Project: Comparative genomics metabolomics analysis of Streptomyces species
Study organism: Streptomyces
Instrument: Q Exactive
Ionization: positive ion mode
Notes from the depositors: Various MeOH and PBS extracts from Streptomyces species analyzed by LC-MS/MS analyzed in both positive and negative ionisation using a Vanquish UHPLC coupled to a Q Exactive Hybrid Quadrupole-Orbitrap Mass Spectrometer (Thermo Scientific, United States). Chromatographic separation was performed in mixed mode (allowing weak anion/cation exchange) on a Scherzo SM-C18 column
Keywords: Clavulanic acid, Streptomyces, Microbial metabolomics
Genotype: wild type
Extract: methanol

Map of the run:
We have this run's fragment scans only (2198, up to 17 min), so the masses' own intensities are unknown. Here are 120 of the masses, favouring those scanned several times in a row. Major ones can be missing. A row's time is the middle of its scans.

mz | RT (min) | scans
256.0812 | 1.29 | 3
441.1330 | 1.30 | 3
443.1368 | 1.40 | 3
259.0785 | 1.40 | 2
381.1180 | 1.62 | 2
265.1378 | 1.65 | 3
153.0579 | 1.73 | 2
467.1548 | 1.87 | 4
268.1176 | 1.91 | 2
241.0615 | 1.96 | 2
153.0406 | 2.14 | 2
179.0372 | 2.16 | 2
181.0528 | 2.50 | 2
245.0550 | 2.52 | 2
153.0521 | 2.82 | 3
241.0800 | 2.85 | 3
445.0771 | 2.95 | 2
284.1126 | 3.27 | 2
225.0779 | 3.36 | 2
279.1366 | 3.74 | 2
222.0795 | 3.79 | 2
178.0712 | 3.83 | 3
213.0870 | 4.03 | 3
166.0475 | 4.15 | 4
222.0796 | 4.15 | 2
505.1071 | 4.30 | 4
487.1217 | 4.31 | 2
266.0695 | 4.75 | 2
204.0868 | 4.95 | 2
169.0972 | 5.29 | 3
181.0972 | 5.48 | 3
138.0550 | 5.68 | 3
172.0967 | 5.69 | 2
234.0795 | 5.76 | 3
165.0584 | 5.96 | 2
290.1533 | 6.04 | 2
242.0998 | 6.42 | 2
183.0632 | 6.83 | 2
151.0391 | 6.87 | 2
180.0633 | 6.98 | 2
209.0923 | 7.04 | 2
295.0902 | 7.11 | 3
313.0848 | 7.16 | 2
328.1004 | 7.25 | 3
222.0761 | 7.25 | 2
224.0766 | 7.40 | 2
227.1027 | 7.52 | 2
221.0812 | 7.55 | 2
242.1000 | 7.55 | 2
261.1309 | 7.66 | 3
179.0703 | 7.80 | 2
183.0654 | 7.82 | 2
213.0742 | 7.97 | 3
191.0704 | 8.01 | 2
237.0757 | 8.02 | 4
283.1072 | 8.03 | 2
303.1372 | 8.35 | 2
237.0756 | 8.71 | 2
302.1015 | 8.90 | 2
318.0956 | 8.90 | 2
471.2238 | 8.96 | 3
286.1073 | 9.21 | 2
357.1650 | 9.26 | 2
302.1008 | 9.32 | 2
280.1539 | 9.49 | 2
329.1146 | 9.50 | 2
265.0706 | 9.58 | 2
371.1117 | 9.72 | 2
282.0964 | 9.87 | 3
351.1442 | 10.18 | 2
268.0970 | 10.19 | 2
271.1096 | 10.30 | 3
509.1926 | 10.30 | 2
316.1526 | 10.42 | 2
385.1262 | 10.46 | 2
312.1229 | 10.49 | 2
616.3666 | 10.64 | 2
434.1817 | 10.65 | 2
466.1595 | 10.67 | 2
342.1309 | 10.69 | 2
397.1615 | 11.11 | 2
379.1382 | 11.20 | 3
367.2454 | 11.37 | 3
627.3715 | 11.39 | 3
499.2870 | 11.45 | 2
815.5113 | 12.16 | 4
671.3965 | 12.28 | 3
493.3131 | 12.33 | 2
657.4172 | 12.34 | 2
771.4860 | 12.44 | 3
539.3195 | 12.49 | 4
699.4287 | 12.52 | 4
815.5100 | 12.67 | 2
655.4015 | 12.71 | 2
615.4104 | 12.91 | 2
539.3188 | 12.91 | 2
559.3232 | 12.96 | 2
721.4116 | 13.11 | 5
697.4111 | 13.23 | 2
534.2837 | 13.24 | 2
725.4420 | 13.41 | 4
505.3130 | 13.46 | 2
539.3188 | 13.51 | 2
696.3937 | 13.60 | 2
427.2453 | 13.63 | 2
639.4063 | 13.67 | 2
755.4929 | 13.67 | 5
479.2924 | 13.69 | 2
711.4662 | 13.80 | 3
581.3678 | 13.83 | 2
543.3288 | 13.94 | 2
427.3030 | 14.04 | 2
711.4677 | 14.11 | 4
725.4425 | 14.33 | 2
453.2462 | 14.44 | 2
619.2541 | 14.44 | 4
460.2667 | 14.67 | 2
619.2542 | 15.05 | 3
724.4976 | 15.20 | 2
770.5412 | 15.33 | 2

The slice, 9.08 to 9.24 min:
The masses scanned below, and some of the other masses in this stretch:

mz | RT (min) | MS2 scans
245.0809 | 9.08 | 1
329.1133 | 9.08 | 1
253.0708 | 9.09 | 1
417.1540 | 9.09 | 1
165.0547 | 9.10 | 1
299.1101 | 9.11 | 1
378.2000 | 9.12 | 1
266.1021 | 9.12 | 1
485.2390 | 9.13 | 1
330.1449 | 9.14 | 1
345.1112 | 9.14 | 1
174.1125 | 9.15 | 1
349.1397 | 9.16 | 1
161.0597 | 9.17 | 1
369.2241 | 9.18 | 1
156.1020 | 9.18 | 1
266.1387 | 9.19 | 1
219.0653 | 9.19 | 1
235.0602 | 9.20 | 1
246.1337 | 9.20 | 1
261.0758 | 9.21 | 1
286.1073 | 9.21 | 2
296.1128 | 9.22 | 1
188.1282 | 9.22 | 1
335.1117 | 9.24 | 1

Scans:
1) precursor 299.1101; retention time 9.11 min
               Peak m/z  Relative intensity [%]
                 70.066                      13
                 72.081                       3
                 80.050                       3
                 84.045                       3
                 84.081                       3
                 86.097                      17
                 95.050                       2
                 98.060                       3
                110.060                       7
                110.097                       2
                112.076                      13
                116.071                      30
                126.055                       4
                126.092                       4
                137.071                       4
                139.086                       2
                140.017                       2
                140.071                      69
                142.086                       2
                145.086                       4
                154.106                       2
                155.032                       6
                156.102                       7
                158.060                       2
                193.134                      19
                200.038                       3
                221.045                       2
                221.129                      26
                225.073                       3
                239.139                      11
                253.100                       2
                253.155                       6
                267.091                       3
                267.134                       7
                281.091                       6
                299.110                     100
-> Small ions: 156.102 C8H14NO2+, 140.071 C7H10NO2+, 137.071 C7H9N2O+, 126.092 C7H12NO+, 126.055 C6H8NO2+, 116.071 C5H10NO2+, 112.076 C6H10NO+, 110.060 C6H8NO+, 86.097 C5H12N+, 84.045 C4H6NO+, 70.066 C4H8N+. No confident formula. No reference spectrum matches.

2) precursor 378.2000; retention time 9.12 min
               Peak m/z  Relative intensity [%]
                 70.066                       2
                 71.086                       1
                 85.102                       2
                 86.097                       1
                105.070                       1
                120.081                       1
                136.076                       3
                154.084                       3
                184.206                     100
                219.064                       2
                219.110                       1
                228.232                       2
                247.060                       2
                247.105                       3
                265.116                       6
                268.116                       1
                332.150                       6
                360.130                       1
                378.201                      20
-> Tentative composition C17H29N3NaO5+. A better scan would help confirm this.
Fragment ions:
184.206 C12H26N+ (loss of C5H3N2NaO5)
265.116 C11H18N2NaO4+ (loss of C6H11NO)
378.201 C17H29N3NaO5+ precursor

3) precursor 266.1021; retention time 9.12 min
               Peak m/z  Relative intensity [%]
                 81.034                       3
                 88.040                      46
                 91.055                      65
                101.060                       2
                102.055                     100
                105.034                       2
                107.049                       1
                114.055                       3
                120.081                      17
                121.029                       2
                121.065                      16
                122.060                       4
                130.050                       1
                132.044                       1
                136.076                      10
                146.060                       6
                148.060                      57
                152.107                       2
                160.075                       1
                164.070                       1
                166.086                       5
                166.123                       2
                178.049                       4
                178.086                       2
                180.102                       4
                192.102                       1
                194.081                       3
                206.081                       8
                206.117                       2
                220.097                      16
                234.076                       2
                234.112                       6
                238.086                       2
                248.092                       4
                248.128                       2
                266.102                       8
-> C13H16NO5+; most likely C13H15NO5 as [M+H]+. No structure assigned. Likely class: Carboxylic acids and derivatives.
Fragment ions:
88.040 C3H6NO2+ (loss of C10H10O3)
91.055 C7H7+ (loss of C6H9NO5)
102.055 C4H8NO2+ (loss of C9H8O3)
120.081 C8H10N+ (loss of C5H6O5)
121.065 C8H9O+ (loss of C5H7NO4)
122.060 C7H8NO+ (loss of C6H8O4)
136.076 C8H10NO+ (loss of C5H6O4)
146.060 C9H8NO+ (loss of C4H8O4)
148.060 C5H10NO4+ (loss of C8H6O)
166.086 C9H12NO2+ (loss of C4H4O3)
180.102 C10H14NO2+ (loss of C3H2O3)
206.081 C11H12NO3+ (loss of C2H4O2)
220.097 C12H14NO3+ (loss of CH2O2)
266.102 C13H16NO5+ precursor

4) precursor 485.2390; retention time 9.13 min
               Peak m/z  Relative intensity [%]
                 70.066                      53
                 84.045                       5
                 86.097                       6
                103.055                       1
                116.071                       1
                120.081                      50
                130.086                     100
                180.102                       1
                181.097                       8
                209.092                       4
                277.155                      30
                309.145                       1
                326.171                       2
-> C25H33N4O6+; most likely C25H32N4O6 as [M+H]+. No structure assigned.
Fragment ions:
70.066 C4H8N+
84.045 C4H6NO+
86.097 C5H12N+
120.081 C8H10N+
130.086 C6H12NO2+
181.097 C9H13N2O2+
277.155 C15H21N2O3+
Ranked candidates for C25H32N4O6 [M+H]+:
COC(=O)C1CCCN1C(=O)C(Cc1ccccc1)NC(=O)C1CCCN1C(=O)C1CCC(=O)N1 (in silico), p=0.18
not listed, p=0.82

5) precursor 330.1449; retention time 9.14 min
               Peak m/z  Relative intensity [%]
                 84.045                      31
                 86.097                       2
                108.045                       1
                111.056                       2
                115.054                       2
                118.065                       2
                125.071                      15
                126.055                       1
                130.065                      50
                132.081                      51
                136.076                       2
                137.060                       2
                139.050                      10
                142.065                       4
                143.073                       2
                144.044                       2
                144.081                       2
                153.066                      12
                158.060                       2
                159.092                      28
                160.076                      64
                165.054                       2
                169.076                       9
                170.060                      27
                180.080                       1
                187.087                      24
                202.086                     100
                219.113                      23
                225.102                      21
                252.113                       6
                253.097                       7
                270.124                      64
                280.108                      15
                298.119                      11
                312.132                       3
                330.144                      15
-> C17H20N3O4+; most likely C17H19N3O4 as [M+H]+. No structure assigned. Likely class: Carboxylic acids and derivatives.
Fragment ions:
84.045 C4H6NO+
125.071 C6H9N2O+
130.065 C9H8N+
132.081 C9H10N+ (loss of C8H10N2O4)
139.050 C6H7N2O2+ (loss of C11H13NO2)
142.065 C10H8N+ (loss of C7H12N2O4)
153.066 C7H9N2O2+ (loss of C10H11NO2)
159.092 C10H11N2+ (loss of C7H9NO4)
160.076 C10H10NO+ (loss of C7H10N2O3)
169.076 C11H9N2+ (loss of C6H11NO4)
170.060 C11H8NO+ (loss of C6H12N2O3)
187.087 C11H11N2O+ (loss of C6H9NO3)
202.086 C12H12NO2+ (loss of C5H8N2O2)
219.113 C12H15N2O2+ (loss of C5H5NO2)
225.102 C14H13N2O+ (loss of C3H7NO3)
252.113 C15H14N3O+ (loss of C2H6O3)
253.097 C15H13N2O2+ (loss of C2H7NO2)
270.124 C15H16N3O2+ (loss of C2H4O2)
280.108 C16H14N3O2+
298.119 C16H16N3O3+ (loss of CH4O)
330.144 C17H20N3O4+ precursor

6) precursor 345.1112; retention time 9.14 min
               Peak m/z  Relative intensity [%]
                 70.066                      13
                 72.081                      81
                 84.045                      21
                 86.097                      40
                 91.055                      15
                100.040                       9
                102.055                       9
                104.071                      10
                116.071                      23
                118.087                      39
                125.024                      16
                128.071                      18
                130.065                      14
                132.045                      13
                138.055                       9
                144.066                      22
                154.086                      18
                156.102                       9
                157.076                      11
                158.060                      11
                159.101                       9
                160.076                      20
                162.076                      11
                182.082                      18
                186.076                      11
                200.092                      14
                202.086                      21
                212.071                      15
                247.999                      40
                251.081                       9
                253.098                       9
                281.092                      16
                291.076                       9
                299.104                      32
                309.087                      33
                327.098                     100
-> Small ions: 156.102 C8H14NO2+, 154.086 C8H12NO2+, 144.066 C6H10NO3+, 138.055 C7H8NO2+, 130.065 C9H8N+, 128.071 C6H10NO2+, 125.024 C6H5O3+, 118.087 C5H12NO2+, 116.071 C5H10NO2+, 104.071 C4H10NO2+, 102.055 C4H8NO2+, 100.040 C4H6NO2+, 91.055 C7H7+, 86.097 C5H12N+, 84.045 C4H6NO+, 72.081 C4H10N+, 70.066 C4H8N+. No confident formula. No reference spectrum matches.

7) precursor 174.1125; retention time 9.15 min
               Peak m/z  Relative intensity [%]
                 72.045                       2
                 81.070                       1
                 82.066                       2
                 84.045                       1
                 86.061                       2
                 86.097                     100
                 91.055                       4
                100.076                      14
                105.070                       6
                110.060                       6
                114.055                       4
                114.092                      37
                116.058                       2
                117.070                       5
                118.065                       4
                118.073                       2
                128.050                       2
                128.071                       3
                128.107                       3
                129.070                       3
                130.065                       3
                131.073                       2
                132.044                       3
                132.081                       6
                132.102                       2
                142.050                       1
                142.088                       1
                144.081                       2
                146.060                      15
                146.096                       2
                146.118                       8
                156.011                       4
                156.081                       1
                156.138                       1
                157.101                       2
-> C8H16NO3+; most likely C8H15NO3 as [M+H]+. No structure assigned.
Fragment ions:
86.097 C5H12N+ (loss of C3H4O3)
100.076 C5H10NO+ (loss of C3H6O2)
110.060 C6H8NO+
114.092 C6H12NO+ (loss of C2H4O2)
146.118 C7H16NO2+ (loss of CO)
Ranked candidates for C8H15NO3 [M+H]+:
N-Acetyl-allo-isoleucine, CCC(C)C(NC(C)=O)C(=O)O, p=0.11
N-acetyl-l-leucine, CC(=O)NC(CC(C)C)C(=O)O, p=0.08
N-acetyl-d-norleucine, CCCCC(NC(C)=O)C(=O)O, p=0.04
not listed, p=0.77

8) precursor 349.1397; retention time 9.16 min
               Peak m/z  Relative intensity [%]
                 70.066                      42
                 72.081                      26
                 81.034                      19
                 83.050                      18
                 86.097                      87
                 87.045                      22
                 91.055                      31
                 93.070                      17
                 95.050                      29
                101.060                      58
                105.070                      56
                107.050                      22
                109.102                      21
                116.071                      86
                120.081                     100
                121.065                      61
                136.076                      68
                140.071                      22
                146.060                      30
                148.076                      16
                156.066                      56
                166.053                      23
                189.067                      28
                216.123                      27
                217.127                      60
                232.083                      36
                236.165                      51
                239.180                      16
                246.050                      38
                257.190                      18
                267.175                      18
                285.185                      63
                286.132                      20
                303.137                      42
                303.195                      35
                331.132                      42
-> Tentative composition C17H21N2O6+.
Fragment ions:
70.066 C4H8N+
72.081 C4H10N+
81.034 C5H5O+
83.050 C5H7O+
86.097 C5H12N+
87.045 C4H7O2+
91.055 C7H7+
93.070 C7H9+
95.050 C6H7O+
101.060 C5H9O2+
105.070 C8H9+
107.050 C7H7O+
109.102 C8H13+
116.071 C5H10NO2+
120.081 C8H10N+
121.065 C8H9O+
136.076 C8H10NO+
140.071 C7H10NO2+
146.060 C9H8NO+
148.076 C9H10NO+
156.066 C7H10NO3+ (loss of C10H11NO3)
166.053 C11H6N2+•
189.067 C10H9N2O2+ (loss of C7H12O4)
232.083 C9H14NO6+ (loss of C8H7N)
286.132 C16H18N2O3+•
Ranked candidates for C17H20N2O6 [M+H]+:
NC(Cc1ccc(O)cc1)C(=O)NC1(C(=O)O)CCC2C(C(=O)O)C21, p=0.10
not listed, p=0.90

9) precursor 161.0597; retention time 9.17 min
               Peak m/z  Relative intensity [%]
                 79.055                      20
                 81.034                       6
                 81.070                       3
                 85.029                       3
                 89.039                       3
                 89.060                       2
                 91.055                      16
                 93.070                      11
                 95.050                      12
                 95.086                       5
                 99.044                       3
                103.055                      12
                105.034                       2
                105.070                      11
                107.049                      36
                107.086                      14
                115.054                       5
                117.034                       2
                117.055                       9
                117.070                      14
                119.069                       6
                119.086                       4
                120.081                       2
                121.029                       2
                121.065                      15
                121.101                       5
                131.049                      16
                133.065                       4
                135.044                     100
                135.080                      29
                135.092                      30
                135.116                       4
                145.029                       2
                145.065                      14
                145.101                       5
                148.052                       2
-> Composition C10H9O2+; not identified further.
Fragment ions:
79.055 C6H7+ (loss of C4H2O2)
81.034 C5H5O+ (loss of C5H4O)
91.055 C7H7+ (loss of C3H2O2)
95.050 C6H7O+ (loss of C4H2O)
103.055 C8H7+ (loss of C2H2O2)
105.070 C8H9+ (loss of C2O2)
107.049 C7H7O+ (loss of C3H2O)
115.054 C9H7+ (loss of CH2O2)
117.070 C9H9+ (loss of CO2)
131.049 C9H7O+ (loss of CH2O)
133.065 C9H9O+ (loss of CO)
135.044 C8H7O2+ (loss of C2H2)

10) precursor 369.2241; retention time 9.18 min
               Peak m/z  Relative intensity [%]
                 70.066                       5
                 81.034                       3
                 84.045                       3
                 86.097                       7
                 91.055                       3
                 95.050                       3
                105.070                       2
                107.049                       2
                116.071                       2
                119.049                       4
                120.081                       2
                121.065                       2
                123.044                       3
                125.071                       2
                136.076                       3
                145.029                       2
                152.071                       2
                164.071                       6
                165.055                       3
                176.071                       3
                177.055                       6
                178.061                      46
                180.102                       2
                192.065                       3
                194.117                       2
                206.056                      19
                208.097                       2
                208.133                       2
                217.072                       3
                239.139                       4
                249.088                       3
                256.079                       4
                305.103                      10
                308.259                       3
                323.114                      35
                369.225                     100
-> Small ions: 136.076 C8H10NO+, 123.044 C7H7O2+, 107.049 C7H7O+, 105.070 C8H9+, 95.050 C6H7O+, 91.055 C7H7+, 86.097 C5H12N+, 84.045 C4H6NO+, 81.034 C5H5O+, 70.066 C4H8N+. No confident formula. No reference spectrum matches.

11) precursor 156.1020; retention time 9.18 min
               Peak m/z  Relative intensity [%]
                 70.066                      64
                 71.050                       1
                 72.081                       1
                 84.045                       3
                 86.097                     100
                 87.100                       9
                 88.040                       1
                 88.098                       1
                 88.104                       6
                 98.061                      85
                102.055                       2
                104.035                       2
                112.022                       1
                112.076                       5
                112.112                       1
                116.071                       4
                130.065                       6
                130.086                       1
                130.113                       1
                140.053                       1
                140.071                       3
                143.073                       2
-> Composition C8H14NO2+; not identified further.
Fragment ions:
70.066 C4H8N+ (loss of C4H6O2)
86.097 C5H12N+ (loss of C3H2O2)
98.061 C5H8NO+ (loss of C3H6O)
112.076 C6H10NO+ (loss of C2H4O)
116.071 C5H10NO2+ (loss of C3H4)

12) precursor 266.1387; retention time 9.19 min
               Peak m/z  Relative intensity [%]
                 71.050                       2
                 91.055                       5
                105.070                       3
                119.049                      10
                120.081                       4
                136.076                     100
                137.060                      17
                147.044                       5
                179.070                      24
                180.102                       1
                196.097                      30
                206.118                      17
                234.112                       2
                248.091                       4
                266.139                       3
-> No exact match. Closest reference: 3-hydroxypentanoyl tyrosine, CCC(O)CC(=O)NC(Cc1ccc(O)cc1)C(=O)O ([M+H]+ 282.1336), shifted by -15.9949 (-O). Ion C14H20NO4+, neutral C14H19NO4. Reads as one oxygen fewer (a deoxy form).
Fragment ions:
71.050 C4H7O+ (loss of C10H13NO3)
91.055 C7H7+ (loss of C7H13NO4)
119.049 C8H7O+ (loss of C6H13NO3)
120.081 C8H10N+ (loss of C6H10O4)
136.076 C8H10NO+ (loss of C6H10O3)
137.060 C8H9O2+ (loss of C6H11NO2)
147.044 C9H7O2+ (loss of C5H13NO2)
179.070 C10H11O3+ (loss of C4H9NO)
180.102 C10H14NO2+ (loss of C4H6O2)
196.097 C10H14NO3+ (loss of C4H6O)
206.118 C12H16NO2+ (loss of C2H4O2)
234.112 C13H16NO3+ (loss of CH4O)
266.139 C14H20NO4+ precursor

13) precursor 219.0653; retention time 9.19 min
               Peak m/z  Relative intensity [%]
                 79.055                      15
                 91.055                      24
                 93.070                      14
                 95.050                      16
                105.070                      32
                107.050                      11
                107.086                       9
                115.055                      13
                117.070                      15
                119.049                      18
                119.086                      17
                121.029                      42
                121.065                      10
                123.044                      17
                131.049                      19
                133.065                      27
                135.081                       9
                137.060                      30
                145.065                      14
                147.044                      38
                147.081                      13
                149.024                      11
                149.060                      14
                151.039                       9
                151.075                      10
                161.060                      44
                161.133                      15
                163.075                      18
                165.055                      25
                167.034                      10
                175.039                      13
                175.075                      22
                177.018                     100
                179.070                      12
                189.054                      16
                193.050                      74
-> Composition C12H11O4+; not identified further.
Fragment ions:
79.055 C6H7+ (loss of C6H4O4)
91.055 C7H7+ (loss of C5H4O4)
95.050 C6H7O+ (loss of C6H4O3)
105.070 C8H9+ (loss of C4H2O4)
107.050 C7H7O+ (loss of C5H4O3)
115.055 C9H7+ (loss of C3H4O4)
117.070 C9H9+ (loss of C3H2O4)
119.049 C8H7O+ (loss of C4H4O3)
119.086 C9H11+ (loss of C3O4)
121.029 C7H5O2+ (loss of C5H6O2)
121.065 C8H9O+ (loss of C4H2O3)
123.044 C7H7O2+ (loss of C5H4O2)
131.049 C9H7O+ (loss of C3H4O3)
133.065 C9H9O+ (loss of C3H2O3)
135.081 C9H11O+ (loss of C3O3)
137.060 C8H9O2+ (loss of C4H2O2)
145.065 C10H9O+ (loss of C2H2O3)
147.044 C9H7O2+ (loss of C3H4O2)
147.081 C10H11O+ (loss of C2O3)
149.024 C8H5O3+ (loss of C4H6O)
149.060 C9H9O2+ (loss of C3H2O2)
151.039 C8H7O3+ (loss of C4H4O)
161.060 C10H9O2+ (loss of C2H2O2)
163.075 C10H11O2+ (loss of C2O2)
165.055 C9H9O3+ (loss of C3H2O)
167.034 C8H7O4+ (loss of C4H4)
175.039 C10H7O3+ (loss of C2H4O)
175.075 C11H11O2+ (loss of CO2)
177.018 C9H5O4+ (loss of C3H6)
189.054 C11H9O3+ (loss of CH2O)
193.050 C10H9O4+ (loss of C2H2)

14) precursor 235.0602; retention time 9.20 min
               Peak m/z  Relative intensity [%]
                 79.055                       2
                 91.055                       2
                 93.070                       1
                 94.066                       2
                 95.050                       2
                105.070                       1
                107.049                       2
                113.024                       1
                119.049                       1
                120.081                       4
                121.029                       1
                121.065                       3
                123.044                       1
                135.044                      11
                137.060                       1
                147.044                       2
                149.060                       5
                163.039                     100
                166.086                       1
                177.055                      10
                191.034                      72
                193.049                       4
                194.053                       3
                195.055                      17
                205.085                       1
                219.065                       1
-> C12H11O5+; most likely C12H10O5 as [M+H]+. No structure assigned.
Fragment ions:
135.044 C8H7O2+ (loss of C4H4O3)
149.060 C9H9O2+ (loss of C3H2O3)
163.039 C9H7O3+ (loss of C3H4O2)
177.055 C10H9O3+ (loss of C2H2O2)
191.034 C10H7O4+ (loss of C2H4O)

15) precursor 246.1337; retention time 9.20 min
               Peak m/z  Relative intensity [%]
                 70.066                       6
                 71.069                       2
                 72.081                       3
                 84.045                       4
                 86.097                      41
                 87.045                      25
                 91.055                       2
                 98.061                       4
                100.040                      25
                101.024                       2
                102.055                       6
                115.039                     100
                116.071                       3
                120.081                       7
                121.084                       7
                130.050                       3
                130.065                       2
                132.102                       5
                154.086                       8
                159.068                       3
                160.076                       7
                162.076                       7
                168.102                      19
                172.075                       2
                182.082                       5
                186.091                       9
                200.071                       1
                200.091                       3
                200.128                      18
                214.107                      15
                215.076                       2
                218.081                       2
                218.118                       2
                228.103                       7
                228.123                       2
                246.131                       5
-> C11H20NO5+; most likely C11H19NO5 as [M+H]+. No structure assigned. Likely class: Carboxylic acids and derivatives.
Fragment ions:
70.066 C4H8N+ (loss of C7H12O5)
84.045 C4H6NO+ (loss of C7H14O4)
86.097 C5H12N+ (loss of C6H8O5)
87.045 C4H7O2+ (loss of C7H13NO3)
98.061 C5H8NO+ (loss of C6H12O4)
100.040 C4H6NO2+ (loss of C7H14O3)
102.055 C4H8NO2+ (loss of C7H12O3)
115.039 C5H7O3+ (loss of C6H13NO2)
120.081 C8H10N+
132.102 C6H14NO2+ (loss of C5H6O3)
154.086 C8H12NO2+ (loss of C3H8O3)
160.076 C10H10NO+
162.076 C6H12NO4+ (loss of C5H8O)
168.102 C9H14NO2+ (loss of C2H6O3)
182.082 C9H12NO3+
200.128 C10H18NO3+ (loss of CH2O2)
214.107 C10H16NO4+ (loss of CH4O)
Ranked candidates for C11H19NO5 [M+H]+:
2-[(4-methoxy-4-oxobutanoyl)amino]-3-methylpentanoic acid, CCC(C)C(NC(=O)CCC(=O)OC)C(=O)O, p=0.10
not listed, p=0.90

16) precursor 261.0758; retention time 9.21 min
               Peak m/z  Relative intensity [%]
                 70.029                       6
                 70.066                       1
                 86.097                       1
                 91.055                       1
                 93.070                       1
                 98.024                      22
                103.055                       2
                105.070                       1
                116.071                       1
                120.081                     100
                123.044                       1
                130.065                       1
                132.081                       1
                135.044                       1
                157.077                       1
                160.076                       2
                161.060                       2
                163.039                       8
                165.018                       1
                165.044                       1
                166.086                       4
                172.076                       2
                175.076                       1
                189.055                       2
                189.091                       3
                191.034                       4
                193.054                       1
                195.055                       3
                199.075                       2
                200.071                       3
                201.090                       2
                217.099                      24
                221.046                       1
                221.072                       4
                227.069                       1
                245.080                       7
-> Small ions: 98.024 C4H4NO2+, 70.029 C3H4NO+. No confident formula. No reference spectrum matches.

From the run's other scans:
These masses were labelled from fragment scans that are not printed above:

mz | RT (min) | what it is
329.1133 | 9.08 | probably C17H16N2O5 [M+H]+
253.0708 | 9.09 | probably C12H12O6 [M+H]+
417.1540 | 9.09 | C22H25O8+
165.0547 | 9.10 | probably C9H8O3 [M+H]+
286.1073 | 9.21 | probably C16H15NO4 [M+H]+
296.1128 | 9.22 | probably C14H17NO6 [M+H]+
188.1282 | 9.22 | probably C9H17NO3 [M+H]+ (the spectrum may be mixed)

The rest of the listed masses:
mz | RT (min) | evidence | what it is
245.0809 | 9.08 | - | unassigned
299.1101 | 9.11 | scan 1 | unassigned
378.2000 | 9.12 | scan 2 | tentatively C17H29N3NaO5+
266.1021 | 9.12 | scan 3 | probably C13H15NO5 [M+H]+
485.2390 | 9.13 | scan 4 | probably C25H32N4O6 [M+H]+
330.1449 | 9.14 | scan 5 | probably C17H19N3O4 [M+H]+
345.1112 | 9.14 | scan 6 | unassigned
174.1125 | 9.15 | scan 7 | probably C8H15NO3 [M+H]+
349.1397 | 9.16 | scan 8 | tentatively C17H21N2O6+
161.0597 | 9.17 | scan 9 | C10H9O2+
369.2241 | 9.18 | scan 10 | unassigned
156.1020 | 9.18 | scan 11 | C8H14NO2+
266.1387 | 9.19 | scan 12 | probably C14H19NO4 [M+H]+
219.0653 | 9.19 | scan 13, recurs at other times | C12H11O4+ (perhaps background, or a peak's tail)
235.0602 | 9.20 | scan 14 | probably C12H10O5 [M+H]+
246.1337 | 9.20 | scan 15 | probably C11H19NO5 [M+H]+
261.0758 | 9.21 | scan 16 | unassigned
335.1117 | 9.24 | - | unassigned